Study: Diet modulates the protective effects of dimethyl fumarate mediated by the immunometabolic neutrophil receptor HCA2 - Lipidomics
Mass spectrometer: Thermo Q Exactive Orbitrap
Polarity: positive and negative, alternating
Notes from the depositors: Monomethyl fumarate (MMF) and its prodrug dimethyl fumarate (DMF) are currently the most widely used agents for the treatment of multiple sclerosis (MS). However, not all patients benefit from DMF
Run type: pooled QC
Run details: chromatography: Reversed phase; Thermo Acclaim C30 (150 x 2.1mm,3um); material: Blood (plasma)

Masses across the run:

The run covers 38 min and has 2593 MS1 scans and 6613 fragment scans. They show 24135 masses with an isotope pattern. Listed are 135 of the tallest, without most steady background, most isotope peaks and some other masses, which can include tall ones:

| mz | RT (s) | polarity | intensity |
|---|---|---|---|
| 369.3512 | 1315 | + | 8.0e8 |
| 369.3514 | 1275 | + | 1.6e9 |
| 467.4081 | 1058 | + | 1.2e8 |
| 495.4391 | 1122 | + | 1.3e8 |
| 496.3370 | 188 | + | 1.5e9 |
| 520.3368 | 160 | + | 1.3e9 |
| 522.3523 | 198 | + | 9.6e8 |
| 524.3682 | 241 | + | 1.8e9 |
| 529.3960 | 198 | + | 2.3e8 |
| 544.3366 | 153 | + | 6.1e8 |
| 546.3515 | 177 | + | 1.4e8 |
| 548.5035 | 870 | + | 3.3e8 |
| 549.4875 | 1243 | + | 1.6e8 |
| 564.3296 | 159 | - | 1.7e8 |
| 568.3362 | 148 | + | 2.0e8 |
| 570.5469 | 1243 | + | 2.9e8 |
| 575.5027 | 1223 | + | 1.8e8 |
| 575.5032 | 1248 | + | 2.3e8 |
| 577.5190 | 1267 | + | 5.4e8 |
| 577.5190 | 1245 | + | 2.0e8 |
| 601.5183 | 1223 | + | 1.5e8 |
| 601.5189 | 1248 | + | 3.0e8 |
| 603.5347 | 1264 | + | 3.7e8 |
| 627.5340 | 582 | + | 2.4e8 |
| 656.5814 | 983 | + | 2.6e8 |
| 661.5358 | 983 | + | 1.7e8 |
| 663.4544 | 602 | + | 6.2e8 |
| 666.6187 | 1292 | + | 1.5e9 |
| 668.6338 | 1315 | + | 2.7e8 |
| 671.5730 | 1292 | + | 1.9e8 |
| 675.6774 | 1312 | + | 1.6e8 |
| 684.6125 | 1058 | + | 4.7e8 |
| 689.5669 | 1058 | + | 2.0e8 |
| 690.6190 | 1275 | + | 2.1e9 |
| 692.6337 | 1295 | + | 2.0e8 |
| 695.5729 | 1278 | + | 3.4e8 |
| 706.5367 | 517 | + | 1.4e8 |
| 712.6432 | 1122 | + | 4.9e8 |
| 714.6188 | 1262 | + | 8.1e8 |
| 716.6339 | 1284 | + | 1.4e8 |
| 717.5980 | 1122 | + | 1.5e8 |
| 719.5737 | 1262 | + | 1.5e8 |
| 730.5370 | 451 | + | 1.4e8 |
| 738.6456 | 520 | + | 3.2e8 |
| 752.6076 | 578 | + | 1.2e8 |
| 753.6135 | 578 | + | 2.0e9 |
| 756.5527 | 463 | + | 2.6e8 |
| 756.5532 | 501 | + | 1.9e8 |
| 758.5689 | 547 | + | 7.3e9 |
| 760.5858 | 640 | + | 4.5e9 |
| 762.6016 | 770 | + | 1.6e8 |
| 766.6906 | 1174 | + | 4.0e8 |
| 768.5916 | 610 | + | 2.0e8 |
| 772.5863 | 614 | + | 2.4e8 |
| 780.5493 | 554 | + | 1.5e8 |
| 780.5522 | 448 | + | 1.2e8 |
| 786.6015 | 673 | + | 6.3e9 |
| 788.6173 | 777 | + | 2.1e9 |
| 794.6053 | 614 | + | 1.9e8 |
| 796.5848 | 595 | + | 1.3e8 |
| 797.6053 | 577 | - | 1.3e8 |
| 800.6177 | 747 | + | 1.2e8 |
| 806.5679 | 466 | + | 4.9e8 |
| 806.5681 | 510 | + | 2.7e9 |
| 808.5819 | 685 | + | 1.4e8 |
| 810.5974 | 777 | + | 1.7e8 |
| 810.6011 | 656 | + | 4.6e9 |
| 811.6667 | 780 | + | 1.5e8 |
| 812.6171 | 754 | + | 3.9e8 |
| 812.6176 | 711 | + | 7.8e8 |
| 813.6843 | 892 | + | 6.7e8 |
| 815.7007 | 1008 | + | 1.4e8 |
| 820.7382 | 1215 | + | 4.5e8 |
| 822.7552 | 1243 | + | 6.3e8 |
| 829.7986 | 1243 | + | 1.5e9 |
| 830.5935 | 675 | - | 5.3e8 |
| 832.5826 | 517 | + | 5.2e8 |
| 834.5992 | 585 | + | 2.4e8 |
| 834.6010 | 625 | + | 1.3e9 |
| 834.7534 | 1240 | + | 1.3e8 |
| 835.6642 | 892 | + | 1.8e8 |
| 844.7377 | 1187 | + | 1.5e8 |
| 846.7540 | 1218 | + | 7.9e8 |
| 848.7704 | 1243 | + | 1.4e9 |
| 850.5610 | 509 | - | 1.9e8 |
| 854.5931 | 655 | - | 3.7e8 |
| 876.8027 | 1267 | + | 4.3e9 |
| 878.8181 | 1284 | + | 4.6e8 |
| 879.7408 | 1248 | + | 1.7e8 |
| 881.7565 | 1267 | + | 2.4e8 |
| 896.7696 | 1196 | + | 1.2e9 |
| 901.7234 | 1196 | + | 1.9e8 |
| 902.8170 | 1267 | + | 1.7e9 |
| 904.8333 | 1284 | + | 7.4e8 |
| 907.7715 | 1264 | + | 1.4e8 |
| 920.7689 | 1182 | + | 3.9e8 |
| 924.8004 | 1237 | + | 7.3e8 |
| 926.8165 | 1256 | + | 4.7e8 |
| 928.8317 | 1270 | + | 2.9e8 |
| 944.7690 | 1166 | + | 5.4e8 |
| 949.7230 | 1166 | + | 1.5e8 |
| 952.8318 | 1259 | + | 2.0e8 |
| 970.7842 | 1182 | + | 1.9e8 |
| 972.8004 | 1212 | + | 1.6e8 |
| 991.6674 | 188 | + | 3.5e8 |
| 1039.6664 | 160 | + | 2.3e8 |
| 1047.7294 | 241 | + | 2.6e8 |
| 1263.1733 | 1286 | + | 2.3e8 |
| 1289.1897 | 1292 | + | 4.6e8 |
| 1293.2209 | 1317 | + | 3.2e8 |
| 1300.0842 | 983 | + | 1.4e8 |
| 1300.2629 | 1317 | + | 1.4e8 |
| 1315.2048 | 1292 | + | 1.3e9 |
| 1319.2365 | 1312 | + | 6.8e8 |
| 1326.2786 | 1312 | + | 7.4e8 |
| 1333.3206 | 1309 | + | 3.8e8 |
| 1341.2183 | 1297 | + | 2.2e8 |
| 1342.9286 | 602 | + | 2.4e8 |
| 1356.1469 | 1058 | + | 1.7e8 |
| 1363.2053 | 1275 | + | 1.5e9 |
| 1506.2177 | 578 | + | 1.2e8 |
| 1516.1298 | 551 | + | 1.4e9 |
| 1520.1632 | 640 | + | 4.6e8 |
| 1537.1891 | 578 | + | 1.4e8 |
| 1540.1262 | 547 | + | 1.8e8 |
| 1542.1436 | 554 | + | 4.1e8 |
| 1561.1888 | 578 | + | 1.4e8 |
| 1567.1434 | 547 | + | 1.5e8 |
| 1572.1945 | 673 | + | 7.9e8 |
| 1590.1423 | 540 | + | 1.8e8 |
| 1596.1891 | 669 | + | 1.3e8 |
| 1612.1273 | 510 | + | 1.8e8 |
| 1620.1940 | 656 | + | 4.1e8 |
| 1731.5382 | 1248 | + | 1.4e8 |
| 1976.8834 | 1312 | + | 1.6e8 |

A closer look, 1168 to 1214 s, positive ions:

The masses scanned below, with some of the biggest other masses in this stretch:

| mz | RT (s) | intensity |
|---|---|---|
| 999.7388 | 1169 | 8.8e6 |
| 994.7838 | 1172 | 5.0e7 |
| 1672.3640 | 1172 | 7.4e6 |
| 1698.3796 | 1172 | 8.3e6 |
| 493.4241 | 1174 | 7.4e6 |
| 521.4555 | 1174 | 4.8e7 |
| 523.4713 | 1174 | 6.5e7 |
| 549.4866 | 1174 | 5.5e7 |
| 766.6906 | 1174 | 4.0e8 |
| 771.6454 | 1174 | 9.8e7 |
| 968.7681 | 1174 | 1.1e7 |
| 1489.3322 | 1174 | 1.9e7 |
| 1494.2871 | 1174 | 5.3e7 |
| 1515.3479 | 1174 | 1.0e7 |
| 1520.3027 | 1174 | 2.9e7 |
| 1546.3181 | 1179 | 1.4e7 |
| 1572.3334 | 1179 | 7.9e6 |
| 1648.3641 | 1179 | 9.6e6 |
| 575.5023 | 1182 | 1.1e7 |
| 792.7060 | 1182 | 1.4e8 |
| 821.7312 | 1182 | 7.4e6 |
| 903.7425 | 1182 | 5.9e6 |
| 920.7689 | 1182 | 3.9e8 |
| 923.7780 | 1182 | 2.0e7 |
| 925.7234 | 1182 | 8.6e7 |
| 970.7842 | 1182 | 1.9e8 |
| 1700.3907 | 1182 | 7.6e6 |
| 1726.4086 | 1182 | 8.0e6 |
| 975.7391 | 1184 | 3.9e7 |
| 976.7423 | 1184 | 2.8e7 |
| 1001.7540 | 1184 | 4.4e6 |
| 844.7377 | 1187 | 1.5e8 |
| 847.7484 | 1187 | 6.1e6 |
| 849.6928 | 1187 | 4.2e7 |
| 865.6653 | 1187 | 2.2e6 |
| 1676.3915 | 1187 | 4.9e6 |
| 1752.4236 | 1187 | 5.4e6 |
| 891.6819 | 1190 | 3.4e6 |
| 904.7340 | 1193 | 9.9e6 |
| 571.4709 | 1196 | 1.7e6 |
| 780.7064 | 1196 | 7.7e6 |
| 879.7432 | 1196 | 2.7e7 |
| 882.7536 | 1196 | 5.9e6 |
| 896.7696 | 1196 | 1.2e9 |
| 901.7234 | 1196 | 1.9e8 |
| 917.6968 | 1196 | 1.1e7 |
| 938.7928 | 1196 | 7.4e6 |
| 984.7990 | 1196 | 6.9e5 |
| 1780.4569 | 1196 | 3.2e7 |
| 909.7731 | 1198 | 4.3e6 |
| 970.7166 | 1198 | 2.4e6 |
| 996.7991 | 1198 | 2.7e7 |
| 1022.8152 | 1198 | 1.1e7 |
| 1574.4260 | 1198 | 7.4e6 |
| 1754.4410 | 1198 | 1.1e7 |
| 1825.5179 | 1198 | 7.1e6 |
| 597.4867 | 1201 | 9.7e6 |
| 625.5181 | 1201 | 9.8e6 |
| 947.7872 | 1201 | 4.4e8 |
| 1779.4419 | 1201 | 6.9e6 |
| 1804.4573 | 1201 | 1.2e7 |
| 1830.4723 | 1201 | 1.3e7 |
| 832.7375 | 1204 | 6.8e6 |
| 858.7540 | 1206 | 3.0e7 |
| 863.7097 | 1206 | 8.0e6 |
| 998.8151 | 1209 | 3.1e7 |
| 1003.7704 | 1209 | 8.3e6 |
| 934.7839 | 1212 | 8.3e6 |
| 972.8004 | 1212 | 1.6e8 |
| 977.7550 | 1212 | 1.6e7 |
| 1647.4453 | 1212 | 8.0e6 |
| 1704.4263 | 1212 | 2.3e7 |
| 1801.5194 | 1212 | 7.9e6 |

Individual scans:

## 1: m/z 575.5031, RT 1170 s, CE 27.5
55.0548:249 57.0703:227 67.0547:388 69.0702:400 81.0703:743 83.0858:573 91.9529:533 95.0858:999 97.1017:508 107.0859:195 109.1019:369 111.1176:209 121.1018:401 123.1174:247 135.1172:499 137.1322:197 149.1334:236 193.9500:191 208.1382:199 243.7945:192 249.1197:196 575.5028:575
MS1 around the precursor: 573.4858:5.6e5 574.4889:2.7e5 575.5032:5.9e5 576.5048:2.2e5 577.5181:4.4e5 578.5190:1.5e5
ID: Tentative composition C37H67O4+.
Peaks: 575.5028: C37H67O4+ precursor | 149.1334: C11H17+ | 137.1322: C10H17+ | 135.1172: C10H15+ | 123.1174: C9H15+ | 121.1018: C9H13+ | 111.1176: C8H15+ | 109.1019: C8H13+ | 107.0859: C8H11+ | 97.1017: C7H13+ | 95.0858: C7H11+ | 83.0858: C6H11+ | 81.0703: C6H9+ | 69.0702: C5H9+ | 67.0547: C5H7+ | 57.0703: C4H9+ | 55.0548: C4H7+

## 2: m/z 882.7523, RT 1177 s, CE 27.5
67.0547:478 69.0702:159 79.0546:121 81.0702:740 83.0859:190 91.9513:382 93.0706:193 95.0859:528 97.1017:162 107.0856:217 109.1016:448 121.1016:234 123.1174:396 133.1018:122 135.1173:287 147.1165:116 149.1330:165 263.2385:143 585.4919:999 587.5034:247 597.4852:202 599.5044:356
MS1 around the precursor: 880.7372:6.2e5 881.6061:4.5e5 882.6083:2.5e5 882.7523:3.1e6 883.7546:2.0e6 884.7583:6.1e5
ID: triacylglycerol; TG 53:6; C56H96O6; [M+NH4]+.
Peaks: 599.5044: C39H67O4+ | 597.4852: C39H65O4+ | 587.5034: C38H67O4+ | 585.4919: C38H65O4+ | 263.2385: C18H31O+ | 149.1330: C11H17+ | 147.1165: C11H15+ | 135.1173: C10H15+ | 133.1018: C10H13+ | 123.1174: C9H15+ | 121.1016: C9H13+ | 109.1016: C8H13+ | 107.0856: C8H11+ | 97.1017: C7H13+ | 95.0859: C7H11+ | 93.0706: C7H9+ | 83.0859: C6H11+ | 81.0702: C6H9+ | 79.0546: C6H7+ | 69.0702: C5H9+ | 67.0547: C5H7+

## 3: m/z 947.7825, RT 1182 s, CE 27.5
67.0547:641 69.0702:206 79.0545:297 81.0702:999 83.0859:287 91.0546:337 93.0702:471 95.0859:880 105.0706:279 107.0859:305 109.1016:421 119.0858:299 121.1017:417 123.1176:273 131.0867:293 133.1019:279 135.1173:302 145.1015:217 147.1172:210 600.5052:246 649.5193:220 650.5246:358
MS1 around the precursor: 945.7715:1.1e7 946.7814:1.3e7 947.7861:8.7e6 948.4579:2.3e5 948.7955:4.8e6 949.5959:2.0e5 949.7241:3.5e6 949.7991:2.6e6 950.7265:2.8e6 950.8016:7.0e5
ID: Formula only (level 4): C60H99NO6, [M+NH4]+.
Peaks: 147.1172: C11H15+ | 145.1015: C11H13+ | 135.1173: C10H15+ | 133.1019: C10H13+ | 131.0867: C10H11+ | 123.1176: C9H15+ | 121.1017: C9H13+ | 119.0858: C9H11+ | 109.1016: C8H13+ | 107.0859: C8H11+ | 105.0706: C8H9+ | 95.0859: C7H11+ | 93.0702: C7H9+ | 91.0546: C7H7+ | 83.0859: C6H11+ | 81.0702: C6H9+ | 79.0545: C6H7+ | 69.0702: C5H9+ | 67.0547: C5H7+

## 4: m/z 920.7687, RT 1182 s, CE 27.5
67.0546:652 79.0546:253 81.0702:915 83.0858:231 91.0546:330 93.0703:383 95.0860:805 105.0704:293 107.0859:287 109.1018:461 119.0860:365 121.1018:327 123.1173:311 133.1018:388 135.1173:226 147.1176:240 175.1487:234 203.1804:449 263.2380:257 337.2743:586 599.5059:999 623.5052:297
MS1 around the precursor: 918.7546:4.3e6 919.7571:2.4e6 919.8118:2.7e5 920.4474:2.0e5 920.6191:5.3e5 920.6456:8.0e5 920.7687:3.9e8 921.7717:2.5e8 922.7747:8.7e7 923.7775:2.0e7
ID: [M+NH4]+ of TG 56:8, C59H98O6 (rule-based lipid annotation).
Peaks: 623.5052: C41H67O4+ | 599.5059: C39H67O4+ | 337.2743: C21H37O3+ | 263.2380: C18H31O+ | 203.1804: C15H23+ | 175.1487: C13H19+ | 147.1176: C11H15+ | 135.1173: C10H15+ | 133.1018: C10H13+ | 123.1173: C9H15+ | 121.1018: C9H13+ | 119.0860: C9H11+ | 109.1018: C8H13+ | 107.0859: C8H11+ | 105.0704: C8H9+ | 95.0860: C7H11+ | 93.0703: C7H9+ | 91.0546: C7H7+ | 83.0858: C6H11+ | 81.0702: C6H9+ | 79.0546: C6H7+ | 67.0546: C5H7+

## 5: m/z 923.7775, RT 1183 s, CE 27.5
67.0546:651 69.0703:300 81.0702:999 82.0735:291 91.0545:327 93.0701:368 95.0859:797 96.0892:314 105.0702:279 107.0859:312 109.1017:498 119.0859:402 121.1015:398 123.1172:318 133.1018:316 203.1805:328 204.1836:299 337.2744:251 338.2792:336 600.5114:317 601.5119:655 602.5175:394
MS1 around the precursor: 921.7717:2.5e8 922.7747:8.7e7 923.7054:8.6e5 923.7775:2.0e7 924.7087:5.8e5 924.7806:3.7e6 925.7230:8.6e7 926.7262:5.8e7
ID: Composition C58H103N2O6+; not identified further. Another ion of the same compound would help confirm this.
Peaks: 602.5175: C38H68NO4+ | 337.2744: C21H37O3+ | 203.1805: C15H23+ | 133.1018: C10H13+ | 123.1172: C9H15+ | 121.1015: C9H13+ | 119.0859: C9H11+ | 109.1017: C8H13+ | 107.0859: C8H11+ | 105.0702: C8H9+ | 95.0859: C7H11+ | 93.0701: C7H9+ | 91.0545: C7H7+ | 81.0702: C6H9+ | 69.0703: C5H9+ | 67.0546: C5H7+

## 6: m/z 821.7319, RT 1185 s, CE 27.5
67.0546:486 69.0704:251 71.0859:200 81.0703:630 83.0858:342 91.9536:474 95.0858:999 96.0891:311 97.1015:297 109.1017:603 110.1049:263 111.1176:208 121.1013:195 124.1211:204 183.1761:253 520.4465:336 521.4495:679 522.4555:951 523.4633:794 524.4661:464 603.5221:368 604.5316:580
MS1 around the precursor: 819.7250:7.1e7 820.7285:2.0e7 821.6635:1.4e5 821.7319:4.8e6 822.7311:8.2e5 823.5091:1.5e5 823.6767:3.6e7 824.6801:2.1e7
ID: Composition C50H97N2O6+; not identified further. Another ion of the same compound would help confirm this.
Peaks: 604.5316: C38H70NO4+ | 524.4661: C32H62NO4+ | 522.4555: C32H60NO4+ | 183.1761: C12H23O+ | 121.1013: C9H13+ | 111.1176: C8H15+ | 109.1017: C8H13+ | 97.1015: C7H13+ | 95.0858: C7H11+ | 83.0858: C6H11+ | 81.0703: C6H9+ | 71.0859: C5H11+ | 69.0704: C5H9+ | 67.0546: C5H7+

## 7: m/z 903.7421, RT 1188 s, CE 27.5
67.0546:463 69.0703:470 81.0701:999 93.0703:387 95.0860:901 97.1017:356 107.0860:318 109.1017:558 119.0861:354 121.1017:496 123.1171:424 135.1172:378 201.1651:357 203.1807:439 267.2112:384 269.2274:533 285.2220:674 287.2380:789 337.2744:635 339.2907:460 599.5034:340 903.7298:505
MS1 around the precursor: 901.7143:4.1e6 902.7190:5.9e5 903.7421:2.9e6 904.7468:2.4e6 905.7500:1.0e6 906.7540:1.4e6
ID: Comes out with scan 4, and together they fit one molecule, C59H98O6, as [M+NH4]+ there and [M+H]+ here. That would make the ion C59H99O6+.
Peaks: 599.5034: C39H67O4+ | 339.2907: C21H39O3+ | 337.2744: C21H37O3+ | 287.2380: C20H31O+ | 285.2220: C20H29O+ | 269.2274: C20H29+ | 267.2112: C20H27+ | 203.1807: C15H23+ | 201.1651: C15H21+ | 135.1172: C10H15+ | 123.1171: C9H15+ | 121.1017: C9H13+ | 119.0861: C9H11+ | 109.1017: C8H13+ | 107.0860: C8H11+ | 97.1017: C7H13+ | 95.0860: C7H11+ | 93.0703: C7H9+ | 81.0701: C6H9+ | 69.0703: C5H9+ | 67.0546: C5H7+

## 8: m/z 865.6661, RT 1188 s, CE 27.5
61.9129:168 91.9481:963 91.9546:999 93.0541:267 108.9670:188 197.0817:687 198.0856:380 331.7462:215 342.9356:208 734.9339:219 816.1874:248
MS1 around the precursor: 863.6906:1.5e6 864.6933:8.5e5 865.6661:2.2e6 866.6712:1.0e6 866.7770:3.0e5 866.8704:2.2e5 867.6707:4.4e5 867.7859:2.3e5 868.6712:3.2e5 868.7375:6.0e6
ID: Composition C53H94KO6+; not identified further. Another ion of the same compound would help confirm this. Much of the strong signal is not assigned to this ion.

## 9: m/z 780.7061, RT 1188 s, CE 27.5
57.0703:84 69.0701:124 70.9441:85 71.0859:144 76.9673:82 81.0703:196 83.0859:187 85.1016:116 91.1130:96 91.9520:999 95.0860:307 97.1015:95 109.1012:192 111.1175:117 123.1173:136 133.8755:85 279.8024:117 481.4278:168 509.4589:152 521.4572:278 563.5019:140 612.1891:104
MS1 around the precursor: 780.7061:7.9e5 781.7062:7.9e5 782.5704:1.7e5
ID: triacylglycerol; TG 45:1; C48H90O6; [M+NH4]+. Sum composition; the individual chains are not resolved.
Peaks: 563.5019: C36H67O4+ | 521.4572: C33H61O4+ | 509.4589: C32H61O4+ | 481.4278: C30H57O4+ | 123.1173: C9H15+ | 111.1175: C8H15+ | 109.1012: C8H13+ | 97.1015: C7H13+ | 95.0860: C7H11+ | 85.1016: C6H13+ | 83.0859: C6H11+ | 81.0703: C6H9+ | 71.0859: C5H11+ | 69.0701: C5H9+ | 57.0703: C4H9+

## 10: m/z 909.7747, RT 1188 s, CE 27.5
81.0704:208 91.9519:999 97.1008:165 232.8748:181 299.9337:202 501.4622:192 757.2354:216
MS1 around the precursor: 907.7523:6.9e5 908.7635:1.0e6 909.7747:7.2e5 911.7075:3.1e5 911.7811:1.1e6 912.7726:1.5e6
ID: Tentative composition C58H102NO6+. The selected precursor is its M+1 isotope peak.

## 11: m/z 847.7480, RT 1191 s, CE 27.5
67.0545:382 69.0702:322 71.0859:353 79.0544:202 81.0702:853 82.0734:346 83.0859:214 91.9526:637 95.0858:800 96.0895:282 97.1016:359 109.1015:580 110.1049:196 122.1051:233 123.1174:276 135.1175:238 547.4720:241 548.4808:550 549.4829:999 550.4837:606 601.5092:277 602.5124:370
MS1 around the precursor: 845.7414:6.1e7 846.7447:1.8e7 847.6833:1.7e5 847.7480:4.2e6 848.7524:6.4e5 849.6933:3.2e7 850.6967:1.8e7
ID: Tentative composition C52H99N2O6+. Another ion of the same compound would help confirm this.
Peaks: 602.5124: C38H68NO4+ | 550.4837: C34H64NO4+ | 549.4829: C30H65N2O6+ | 135.1175: C10H15+ | 123.1174: C9H15+ | 109.1015: C8H13+ | 97.1016: C7H13+ | 95.0858: C7H11+ | 83.0859: C6H11+ | 81.0702: C6H9+ | 79.0544: C6H7+ | 71.0859: C5H11+ | 69.0702: C5H9+ | 67.0545: C5H7+

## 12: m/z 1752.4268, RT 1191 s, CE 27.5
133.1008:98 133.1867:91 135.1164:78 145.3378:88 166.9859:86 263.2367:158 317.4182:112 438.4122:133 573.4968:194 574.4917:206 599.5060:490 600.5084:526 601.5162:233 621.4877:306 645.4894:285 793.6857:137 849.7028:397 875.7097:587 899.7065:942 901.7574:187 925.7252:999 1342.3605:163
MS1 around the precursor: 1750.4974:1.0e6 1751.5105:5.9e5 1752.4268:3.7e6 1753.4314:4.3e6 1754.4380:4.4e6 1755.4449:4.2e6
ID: Composition C112H192NaO12+; not identified further. Another ion of the same compound would help confirm this. Much of the strong signal is not assigned to this ion.

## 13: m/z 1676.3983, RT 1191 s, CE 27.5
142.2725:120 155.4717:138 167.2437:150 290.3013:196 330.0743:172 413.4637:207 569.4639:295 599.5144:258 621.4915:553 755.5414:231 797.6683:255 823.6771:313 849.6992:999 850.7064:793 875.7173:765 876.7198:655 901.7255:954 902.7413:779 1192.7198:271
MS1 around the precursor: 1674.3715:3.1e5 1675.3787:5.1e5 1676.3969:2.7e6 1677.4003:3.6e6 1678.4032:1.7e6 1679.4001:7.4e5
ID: Appears at about the same time as scan 8, and the two masses fit one molecule, C53H94O6, as [M+K]+ there and [2M+Na]+ here. So this ion is probably C106H188NaO12+.

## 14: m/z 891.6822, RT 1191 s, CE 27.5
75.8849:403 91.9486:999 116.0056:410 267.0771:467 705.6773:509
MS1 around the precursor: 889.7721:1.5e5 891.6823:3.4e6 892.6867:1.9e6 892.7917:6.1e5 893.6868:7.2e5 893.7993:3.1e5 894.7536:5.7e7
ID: Tentative composition C55H96KO6+. Another ion of the same compound would help confirm this. Much of the strong signal is not assigned to this ion.

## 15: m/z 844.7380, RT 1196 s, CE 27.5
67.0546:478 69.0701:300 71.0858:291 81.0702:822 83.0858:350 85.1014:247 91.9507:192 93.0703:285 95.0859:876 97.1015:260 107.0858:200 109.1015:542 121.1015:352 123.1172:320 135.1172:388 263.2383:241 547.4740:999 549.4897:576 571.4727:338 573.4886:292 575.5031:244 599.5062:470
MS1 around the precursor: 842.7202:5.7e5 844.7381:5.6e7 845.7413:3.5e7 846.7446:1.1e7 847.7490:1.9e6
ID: Appears at about the same time as scan 8, and the two masses fit one molecule, C53H94O6, as [M+K]+ there and [M+NH4]+ here. triacylglycerol; TG 50:4; C53H94O6; [M+NH4]+.
Peaks: 599.5062: C39H67O4+ | 575.5031: C37H67O4+ | 573.4886: C37H65O4+ | 571.4727: C37H63O4+ | 549.4897: C35H65O4+ | 547.4740: C35H63O4+ | 263.2383: C18H31O+ | 135.1172: C10H15+ | 123.1172: C9H15+ | 121.1015: C9H13+ | 109.1015: C8H13+ | 107.0858: C8H11+ | 97.1015: C7H13+ | 95.0859: C7H11+ | 93.0703: C7H9+ | 85.1014: C6H13+ | 83.0858: C6H11+ | 81.0702: C6H9+ | 71.0858: C5H11+ | 69.0701: C5H9+ | 67.0546: C5H7+

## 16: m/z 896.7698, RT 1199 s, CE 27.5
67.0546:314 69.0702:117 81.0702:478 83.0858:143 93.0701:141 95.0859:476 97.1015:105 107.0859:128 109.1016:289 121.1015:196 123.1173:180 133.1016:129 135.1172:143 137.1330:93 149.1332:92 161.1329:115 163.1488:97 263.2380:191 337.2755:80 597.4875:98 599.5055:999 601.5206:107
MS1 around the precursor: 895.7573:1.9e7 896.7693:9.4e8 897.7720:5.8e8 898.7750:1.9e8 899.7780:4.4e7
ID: Level 3: TG 54:6 | C57H98O6 | [M+NH4]+.
Peaks: 601.5206: C39H69O4+ | 599.5055: C39H67O4+ | 597.4875: C39H65O4+ | 337.2755: C21H37O3+ | 263.2380: C18H31O+ | 163.1488: C12H19+ | 161.1329: C12H17+ | 149.1332: C11H17+ | 137.1330: C10H17+ | 135.1172: C10H15+ | 133.1016: C10H13+ | 123.1173: C9H15+ | 121.1015: C9H13+ | 109.1016: C8H13+ | 107.0859: C8H11+ | 97.1015: C7H13+ | 95.0859: C7H11+ | 93.0701: C7H9+ | 83.0858: C6H11+ | 81.0702: C6H9+ | 69.0702: C5H9+ | 67.0546: C5H7+

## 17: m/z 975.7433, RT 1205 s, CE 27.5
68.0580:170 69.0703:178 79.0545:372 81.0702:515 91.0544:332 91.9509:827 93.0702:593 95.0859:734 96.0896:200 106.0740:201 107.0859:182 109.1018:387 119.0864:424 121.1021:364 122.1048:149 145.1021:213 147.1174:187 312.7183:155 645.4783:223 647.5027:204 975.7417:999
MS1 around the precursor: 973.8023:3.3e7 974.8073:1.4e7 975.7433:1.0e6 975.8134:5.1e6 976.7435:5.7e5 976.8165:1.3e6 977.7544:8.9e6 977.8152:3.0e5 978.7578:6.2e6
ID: Composition C63H100NaO6+; not identified further. Another ion of the same compound would help confirm this. The spectrum may be mixed.
Peaks: 975.7417: C63H100NaO6+ precursor | 147.1174: C11H15+ | 145.1021: C11H13+ | 121.1021: C9H13+ | 119.0864: C9H11+ | 109.1018: C8H13+ | 107.0859: C8H11+ | 95.0859: C7H11+ | 93.0702: C7H9+ | 91.0544: C7H7+ | 81.0702: C6H9+ | 79.0545: C6H7+ | 69.0703: C5H9+

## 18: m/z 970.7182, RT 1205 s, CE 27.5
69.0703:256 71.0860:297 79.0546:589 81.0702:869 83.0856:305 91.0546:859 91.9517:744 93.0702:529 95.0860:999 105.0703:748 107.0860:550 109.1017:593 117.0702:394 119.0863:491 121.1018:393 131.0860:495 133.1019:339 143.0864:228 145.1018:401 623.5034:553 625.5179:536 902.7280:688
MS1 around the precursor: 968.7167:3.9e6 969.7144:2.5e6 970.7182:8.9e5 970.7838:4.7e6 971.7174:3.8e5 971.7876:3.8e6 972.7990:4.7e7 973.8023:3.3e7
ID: Fragments with one fitting formula: 145.1018 C11H13+, 143.0864 C11H11+, 133.1019 C10H13+, 131.0860 C10H11+, 121.1018 C9H13+, 119.0863 C9H11+, 117.0702 C9H9+, 109.1017 C8H13+, 107.0860 C8H11+, 105.0703 C8H9+, 95.0860 C7H11+, 93.0702 C7H9+, 91.0546 C7H7+, 83.0856 C6H11+, 81.0702 C6H9+, 79.0546 C6H7+, 71.0860 C5H11+, 69.0703 C5H9+. No formula scored well. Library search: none. The spectrum may be mixed.

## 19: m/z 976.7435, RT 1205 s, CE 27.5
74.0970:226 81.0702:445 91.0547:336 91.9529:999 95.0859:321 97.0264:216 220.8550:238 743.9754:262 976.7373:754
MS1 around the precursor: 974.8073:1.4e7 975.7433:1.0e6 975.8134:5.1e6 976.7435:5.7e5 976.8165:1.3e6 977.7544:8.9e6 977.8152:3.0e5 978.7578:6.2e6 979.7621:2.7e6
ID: Fragments with one fitting formula: 95.0859 C7H11+, 91.0547 C7H7+, 81.0702 C6H9+, 74.0970 C4H12N+. No formula scored well. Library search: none. The spectrum may be mixed.

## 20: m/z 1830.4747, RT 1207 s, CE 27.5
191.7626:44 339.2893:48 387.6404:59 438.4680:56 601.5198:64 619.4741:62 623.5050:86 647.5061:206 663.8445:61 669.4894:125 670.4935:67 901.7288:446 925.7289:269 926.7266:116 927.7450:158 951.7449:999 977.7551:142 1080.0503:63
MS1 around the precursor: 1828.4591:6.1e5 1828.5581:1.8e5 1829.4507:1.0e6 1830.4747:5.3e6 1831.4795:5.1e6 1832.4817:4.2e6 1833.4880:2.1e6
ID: Tentative composition C120H197O12+. Another ion of the same compound would help confirm this. Much of the strong signal is not assigned to this ion.

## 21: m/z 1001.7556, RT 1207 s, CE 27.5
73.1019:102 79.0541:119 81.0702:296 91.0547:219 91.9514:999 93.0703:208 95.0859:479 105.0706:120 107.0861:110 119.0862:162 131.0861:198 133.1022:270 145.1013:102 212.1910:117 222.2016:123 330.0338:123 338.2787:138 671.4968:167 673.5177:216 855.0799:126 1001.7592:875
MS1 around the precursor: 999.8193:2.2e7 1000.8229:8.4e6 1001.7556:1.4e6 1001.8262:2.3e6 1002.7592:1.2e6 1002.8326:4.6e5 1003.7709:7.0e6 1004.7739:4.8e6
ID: Composition C65H102NaO6+; not identified further. Likely class: Glycerolipids. Another ion of the same compound would help confirm this. The spectrum may be mixed.
Peaks: 1001.7592: C65H102NaO6+ precursor | 145.1013: C11H13+ | 133.1022: C10H13+ | 131.0861: C10H11+ | 119.0862: C9H11+ | 107.0861: C8H11+ | 105.0706: C8H9+ | 95.0859: C7H11+ | 93.0703: C7H9+ | 91.0547: C7H7+ | 81.0702: C6H9+ | 79.0541: C6H7+ | 73.1019: C5H13+

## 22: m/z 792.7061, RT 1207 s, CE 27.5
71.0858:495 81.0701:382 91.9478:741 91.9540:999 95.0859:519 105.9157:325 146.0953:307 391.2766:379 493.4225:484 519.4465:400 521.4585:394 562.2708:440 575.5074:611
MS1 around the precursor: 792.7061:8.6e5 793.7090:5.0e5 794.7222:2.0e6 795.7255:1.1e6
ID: Composition C49H94NO6+; not identified further. Likely class: Glycerolipids.
Peaks: 575.5074: C37H67O4+ | 521.4585: C33H61O4+ | 519.4465: C33H59O4+ | 95.0859: C7H11+ | 81.0701: C6H9+ | 71.0858: C5H11+

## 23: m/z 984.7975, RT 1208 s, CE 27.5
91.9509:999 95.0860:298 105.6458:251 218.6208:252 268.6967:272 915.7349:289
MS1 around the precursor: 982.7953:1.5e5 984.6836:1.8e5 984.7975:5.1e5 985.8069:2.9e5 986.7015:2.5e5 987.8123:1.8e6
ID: Tentative composition C64H106NO6+. This scan alone may not settle the call. Much of the strong signal is not assigned to this ion.

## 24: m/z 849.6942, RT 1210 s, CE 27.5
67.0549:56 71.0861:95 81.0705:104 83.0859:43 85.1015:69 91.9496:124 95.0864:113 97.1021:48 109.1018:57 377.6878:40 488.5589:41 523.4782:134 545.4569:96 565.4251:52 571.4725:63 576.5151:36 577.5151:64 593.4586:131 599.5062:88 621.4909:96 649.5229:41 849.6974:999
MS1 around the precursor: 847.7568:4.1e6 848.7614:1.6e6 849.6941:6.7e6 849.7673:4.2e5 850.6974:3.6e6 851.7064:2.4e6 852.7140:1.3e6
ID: This mass peaks at the same time as that of scan 15, and the two masses fit one molecule, C53H94O6, as [M+NH4]+ there and [M+Na]+ here. The ion is then C53H94NaO6+.
Peaks: 849.6974: C53H94NaO6+ precursor | 649.5229: C41H70NaO4+ | 621.4909: C39H66NaO4+ | 593.4586: C37H62NaO4+ | 577.5151: C35H70NaO4+ | 565.4251: C35H58NaO4+ | 523.4782: C33H63O4+ | 109.1018: C8H13+ | 97.1021: C7H13+ | 95.0864: C7H11+ | 85.1015: C6H13+ | 83.0859: C6H11+ | 81.0705: C6H9+ | 71.0861: C5H11+ | 67.0549: C5H7+

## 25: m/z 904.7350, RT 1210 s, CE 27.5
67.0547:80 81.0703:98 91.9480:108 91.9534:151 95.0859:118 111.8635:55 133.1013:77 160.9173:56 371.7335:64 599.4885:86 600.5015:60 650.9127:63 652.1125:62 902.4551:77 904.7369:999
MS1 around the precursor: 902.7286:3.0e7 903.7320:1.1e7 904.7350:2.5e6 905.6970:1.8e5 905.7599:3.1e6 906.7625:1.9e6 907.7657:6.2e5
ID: Composition C56H99NNaO6+; not identified further. Another ion of the same compound would help confirm this.

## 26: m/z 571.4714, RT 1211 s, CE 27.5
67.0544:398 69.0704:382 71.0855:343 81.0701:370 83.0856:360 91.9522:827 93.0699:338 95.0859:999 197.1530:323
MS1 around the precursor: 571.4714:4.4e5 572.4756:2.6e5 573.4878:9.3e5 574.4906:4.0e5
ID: Composition C35H64NaO4+; not identified further. Another ion of the same compound would help confirm this.
Peaks: 95.0859: C7H11+ | 93.0699: C7H9+ | 83.0856: C6H11+ | 81.0701: C6H9+ | 71.0855: C5H11+ | 69.0704: C5H9+ | 67.0544: C5H7+

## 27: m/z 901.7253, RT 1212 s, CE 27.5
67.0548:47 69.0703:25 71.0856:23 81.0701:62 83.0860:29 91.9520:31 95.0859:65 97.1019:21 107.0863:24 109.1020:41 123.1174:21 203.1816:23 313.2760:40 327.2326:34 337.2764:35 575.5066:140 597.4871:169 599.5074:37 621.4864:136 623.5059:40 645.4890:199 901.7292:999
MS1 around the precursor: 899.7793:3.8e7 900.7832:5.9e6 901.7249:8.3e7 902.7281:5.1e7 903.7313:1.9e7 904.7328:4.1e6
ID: This mass peaks at the same time as that of scan 16, and together they fit one molecule, C57H98O6, as [M+NH4]+ there and [M+Na]+ here. That would make the ion C57H98NaO6+.
Peaks: 901.7292: C57H98NaO6+ precursor | 645.4890: C41H66NaO4+ | 337.2764: C21H37O3+ | 313.2760: C19H37O3+ | 203.1816: C15H23+ | 123.1174: C9H15+ | 109.1020: C8H13+ | 107.0863: C8H11+ | 97.1019: C7H13+ | 95.0859: C7H11+ | 83.0860: C6H11+ | 81.0701: C6H9+ | 71.0856: C5H11+ | 69.0703: C5H9+ | 67.0548: C5H7+

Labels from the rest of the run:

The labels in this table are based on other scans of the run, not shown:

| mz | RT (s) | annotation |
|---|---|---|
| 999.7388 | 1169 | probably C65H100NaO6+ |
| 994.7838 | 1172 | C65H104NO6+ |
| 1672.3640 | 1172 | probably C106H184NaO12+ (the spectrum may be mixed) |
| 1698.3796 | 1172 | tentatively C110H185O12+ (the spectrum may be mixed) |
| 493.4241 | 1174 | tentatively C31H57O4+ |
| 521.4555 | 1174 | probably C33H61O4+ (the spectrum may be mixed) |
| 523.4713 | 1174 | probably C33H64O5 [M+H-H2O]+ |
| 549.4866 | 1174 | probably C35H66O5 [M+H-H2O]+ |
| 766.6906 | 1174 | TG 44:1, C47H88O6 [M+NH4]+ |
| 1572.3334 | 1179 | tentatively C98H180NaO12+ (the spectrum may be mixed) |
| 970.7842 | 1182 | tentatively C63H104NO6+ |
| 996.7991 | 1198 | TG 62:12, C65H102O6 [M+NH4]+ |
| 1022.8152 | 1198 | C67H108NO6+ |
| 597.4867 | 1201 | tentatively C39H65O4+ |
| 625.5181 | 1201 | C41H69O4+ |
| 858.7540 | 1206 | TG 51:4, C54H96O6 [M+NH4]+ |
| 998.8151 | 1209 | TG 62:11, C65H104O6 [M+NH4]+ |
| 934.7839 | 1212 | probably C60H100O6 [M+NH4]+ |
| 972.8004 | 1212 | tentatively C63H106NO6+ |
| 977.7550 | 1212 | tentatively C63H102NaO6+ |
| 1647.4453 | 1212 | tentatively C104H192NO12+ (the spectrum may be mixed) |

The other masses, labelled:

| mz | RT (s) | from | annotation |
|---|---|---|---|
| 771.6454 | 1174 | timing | probably [M+Na]+ of the molecule that gives 766.6906 (TG 44:1) |
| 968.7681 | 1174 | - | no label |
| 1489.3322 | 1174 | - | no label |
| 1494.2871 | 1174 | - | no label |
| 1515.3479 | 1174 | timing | probably [2M+NH4]+ of the molecule that gives 766.6906 (TG 44:1) |
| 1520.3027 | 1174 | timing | probably [2M+Na]+ of the molecule that gives 766.6906 (TG 44:1) |
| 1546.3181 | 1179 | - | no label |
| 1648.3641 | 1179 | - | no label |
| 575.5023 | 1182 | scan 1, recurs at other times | tentatively C37H67O4+ (perhaps background, or a peak's tail) |
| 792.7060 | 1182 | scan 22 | C49H94NO6+ |
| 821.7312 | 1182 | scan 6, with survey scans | probably an isotope peak of 818.7217, and not the ion that its scan alone suggests |
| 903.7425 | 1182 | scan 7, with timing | probably [M+H]+ of the molecule that gives 920.7689 (TG 56:8) |
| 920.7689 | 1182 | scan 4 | TG 56:8, C59H98O6 [M+NH4]+ |
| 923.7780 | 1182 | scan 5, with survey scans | probably an isotope peak of 920.7689, and not the ion that its scan alone suggests |
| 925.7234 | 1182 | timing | probably [M+Na]+ of the molecule that gives 920.7689 (TG 56:8) |
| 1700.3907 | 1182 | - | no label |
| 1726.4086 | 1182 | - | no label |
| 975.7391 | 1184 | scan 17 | probably C63H100NaO6+ (the spectrum may be mixed) |
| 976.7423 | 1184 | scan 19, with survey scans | probably an isotope peak of 975.7391 |
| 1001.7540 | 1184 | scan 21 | probably C65H102NaO6+ (the spectrum may be mixed) |
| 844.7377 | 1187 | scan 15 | TG 50:4, C53H94O6 [M+NH4]+ |
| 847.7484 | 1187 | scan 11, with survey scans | probably an isotope peak of 844.7377, and not the ion that its scan alone suggests |
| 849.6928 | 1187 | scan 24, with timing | probably [M+Na]+ of the molecule that gives 844.7377 (TG 50:4) |
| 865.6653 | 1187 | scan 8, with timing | probably [M+K]+ of the molecule that gives 844.7377 (TG 50:4) |
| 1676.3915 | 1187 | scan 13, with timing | probably [2M+Na]+ of the molecule that gives 844.7377 (TG 50:4) |
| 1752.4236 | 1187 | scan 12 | probably C112H192NaO12+ (the spectrum may be mixed) |
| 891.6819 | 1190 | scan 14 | tentatively C55H96KO6+ (the spectrum may be mixed) |
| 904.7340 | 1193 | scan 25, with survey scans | probably an isotope peak of 901.7234, and not the ion that its scan alone suggests |
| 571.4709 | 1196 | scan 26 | probably C35H64NaO4+ |
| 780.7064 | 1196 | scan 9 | TG 45:1, C48H90O6 [M+NH4]+ |
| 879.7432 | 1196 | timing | probably [M+H]+ of the molecule that gives 896.7696 (TG 54:6) |
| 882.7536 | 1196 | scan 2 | TG 53:6, C56H96O6 [M+NH4]+ |
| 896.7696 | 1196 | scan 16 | TG 54:6, C57H98O6 [M+NH4]+ |
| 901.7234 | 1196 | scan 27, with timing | probably [M+Na]+ of the molecule that gives 896.7696 (TG 54:6) |
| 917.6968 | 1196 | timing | probably [M+K]+ of the molecule that gives 896.7696 (TG 54:6) |
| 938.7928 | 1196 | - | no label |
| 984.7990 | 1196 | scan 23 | tentatively C64H106NO6+ (the spectrum may be mixed) |
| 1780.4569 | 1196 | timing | probably [2M+Na]+ of the molecule that gives 896.7696 (TG 54:6) |
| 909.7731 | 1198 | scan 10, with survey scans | probably an isotope peak of 908.7681 |
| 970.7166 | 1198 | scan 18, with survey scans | probably an isotope peak of 967.7136 |
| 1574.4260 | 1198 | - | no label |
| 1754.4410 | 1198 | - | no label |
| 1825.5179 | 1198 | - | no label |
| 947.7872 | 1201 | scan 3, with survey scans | probably an isotope peak of 946.7843, and not the ion that its scan alone suggests |
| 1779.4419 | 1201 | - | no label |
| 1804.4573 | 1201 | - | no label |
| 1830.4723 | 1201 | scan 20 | tentatively C120H197O12+ (the spectrum may be mixed) |
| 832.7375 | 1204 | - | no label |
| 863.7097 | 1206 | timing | probably [M+Na]+ of the molecule that gives 858.7540 (TG 51:4) |
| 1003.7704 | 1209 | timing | probably [M+Na]+ of the molecule that gives 998.8151 (TG 62:11) |
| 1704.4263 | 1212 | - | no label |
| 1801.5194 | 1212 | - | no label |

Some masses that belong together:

- At 1174 s, 4 masses probably come from one molecule, TG 44:1 (C47H88O6): 766.6906 [M+NH4]+, 771.6454 [M+Na]+, 1520.3027 [2M+Na]+ and 1515.3479 [2M+NH4]+.
- At 1182 s, 3 masses probably come from one molecule, TG 56:8 (C59H98O6): 920.7689 [M+NH4]+, 903.7425 [M+H]+ and 925.7234 [M+Na]+.
- At 1187 s, 4 masses probably come from one molecule, TG 50:4 (C53H94O6): 844.7377 [M+NH4]+, 849.6928 [M+Na]+, 865.6653 [M+K]+ and 1676.3915 [2M+Na]+.
- At 1196 s, 5 masses probably come from one molecule, TG 54:6 (C57H98O6): 896.7696 [M+NH4]+, 879.7432 [M+H]+, 901.7234 [M+Na]+, 917.6968 [M+K]+ and 1780.4569 [2M+Na]+.
- At 1206 s, 2 masses probably come from one molecule, TG 51:4 (C54H96O6): 858.7540 [M+NH4]+ and 863.7097 [M+Na]+.
- At 1209 s, 2 masses probably come from one molecule, TG 62:11 (C65H104O6): 998.8151 [M+NH4]+ and 1003.7704 [M+Na]+.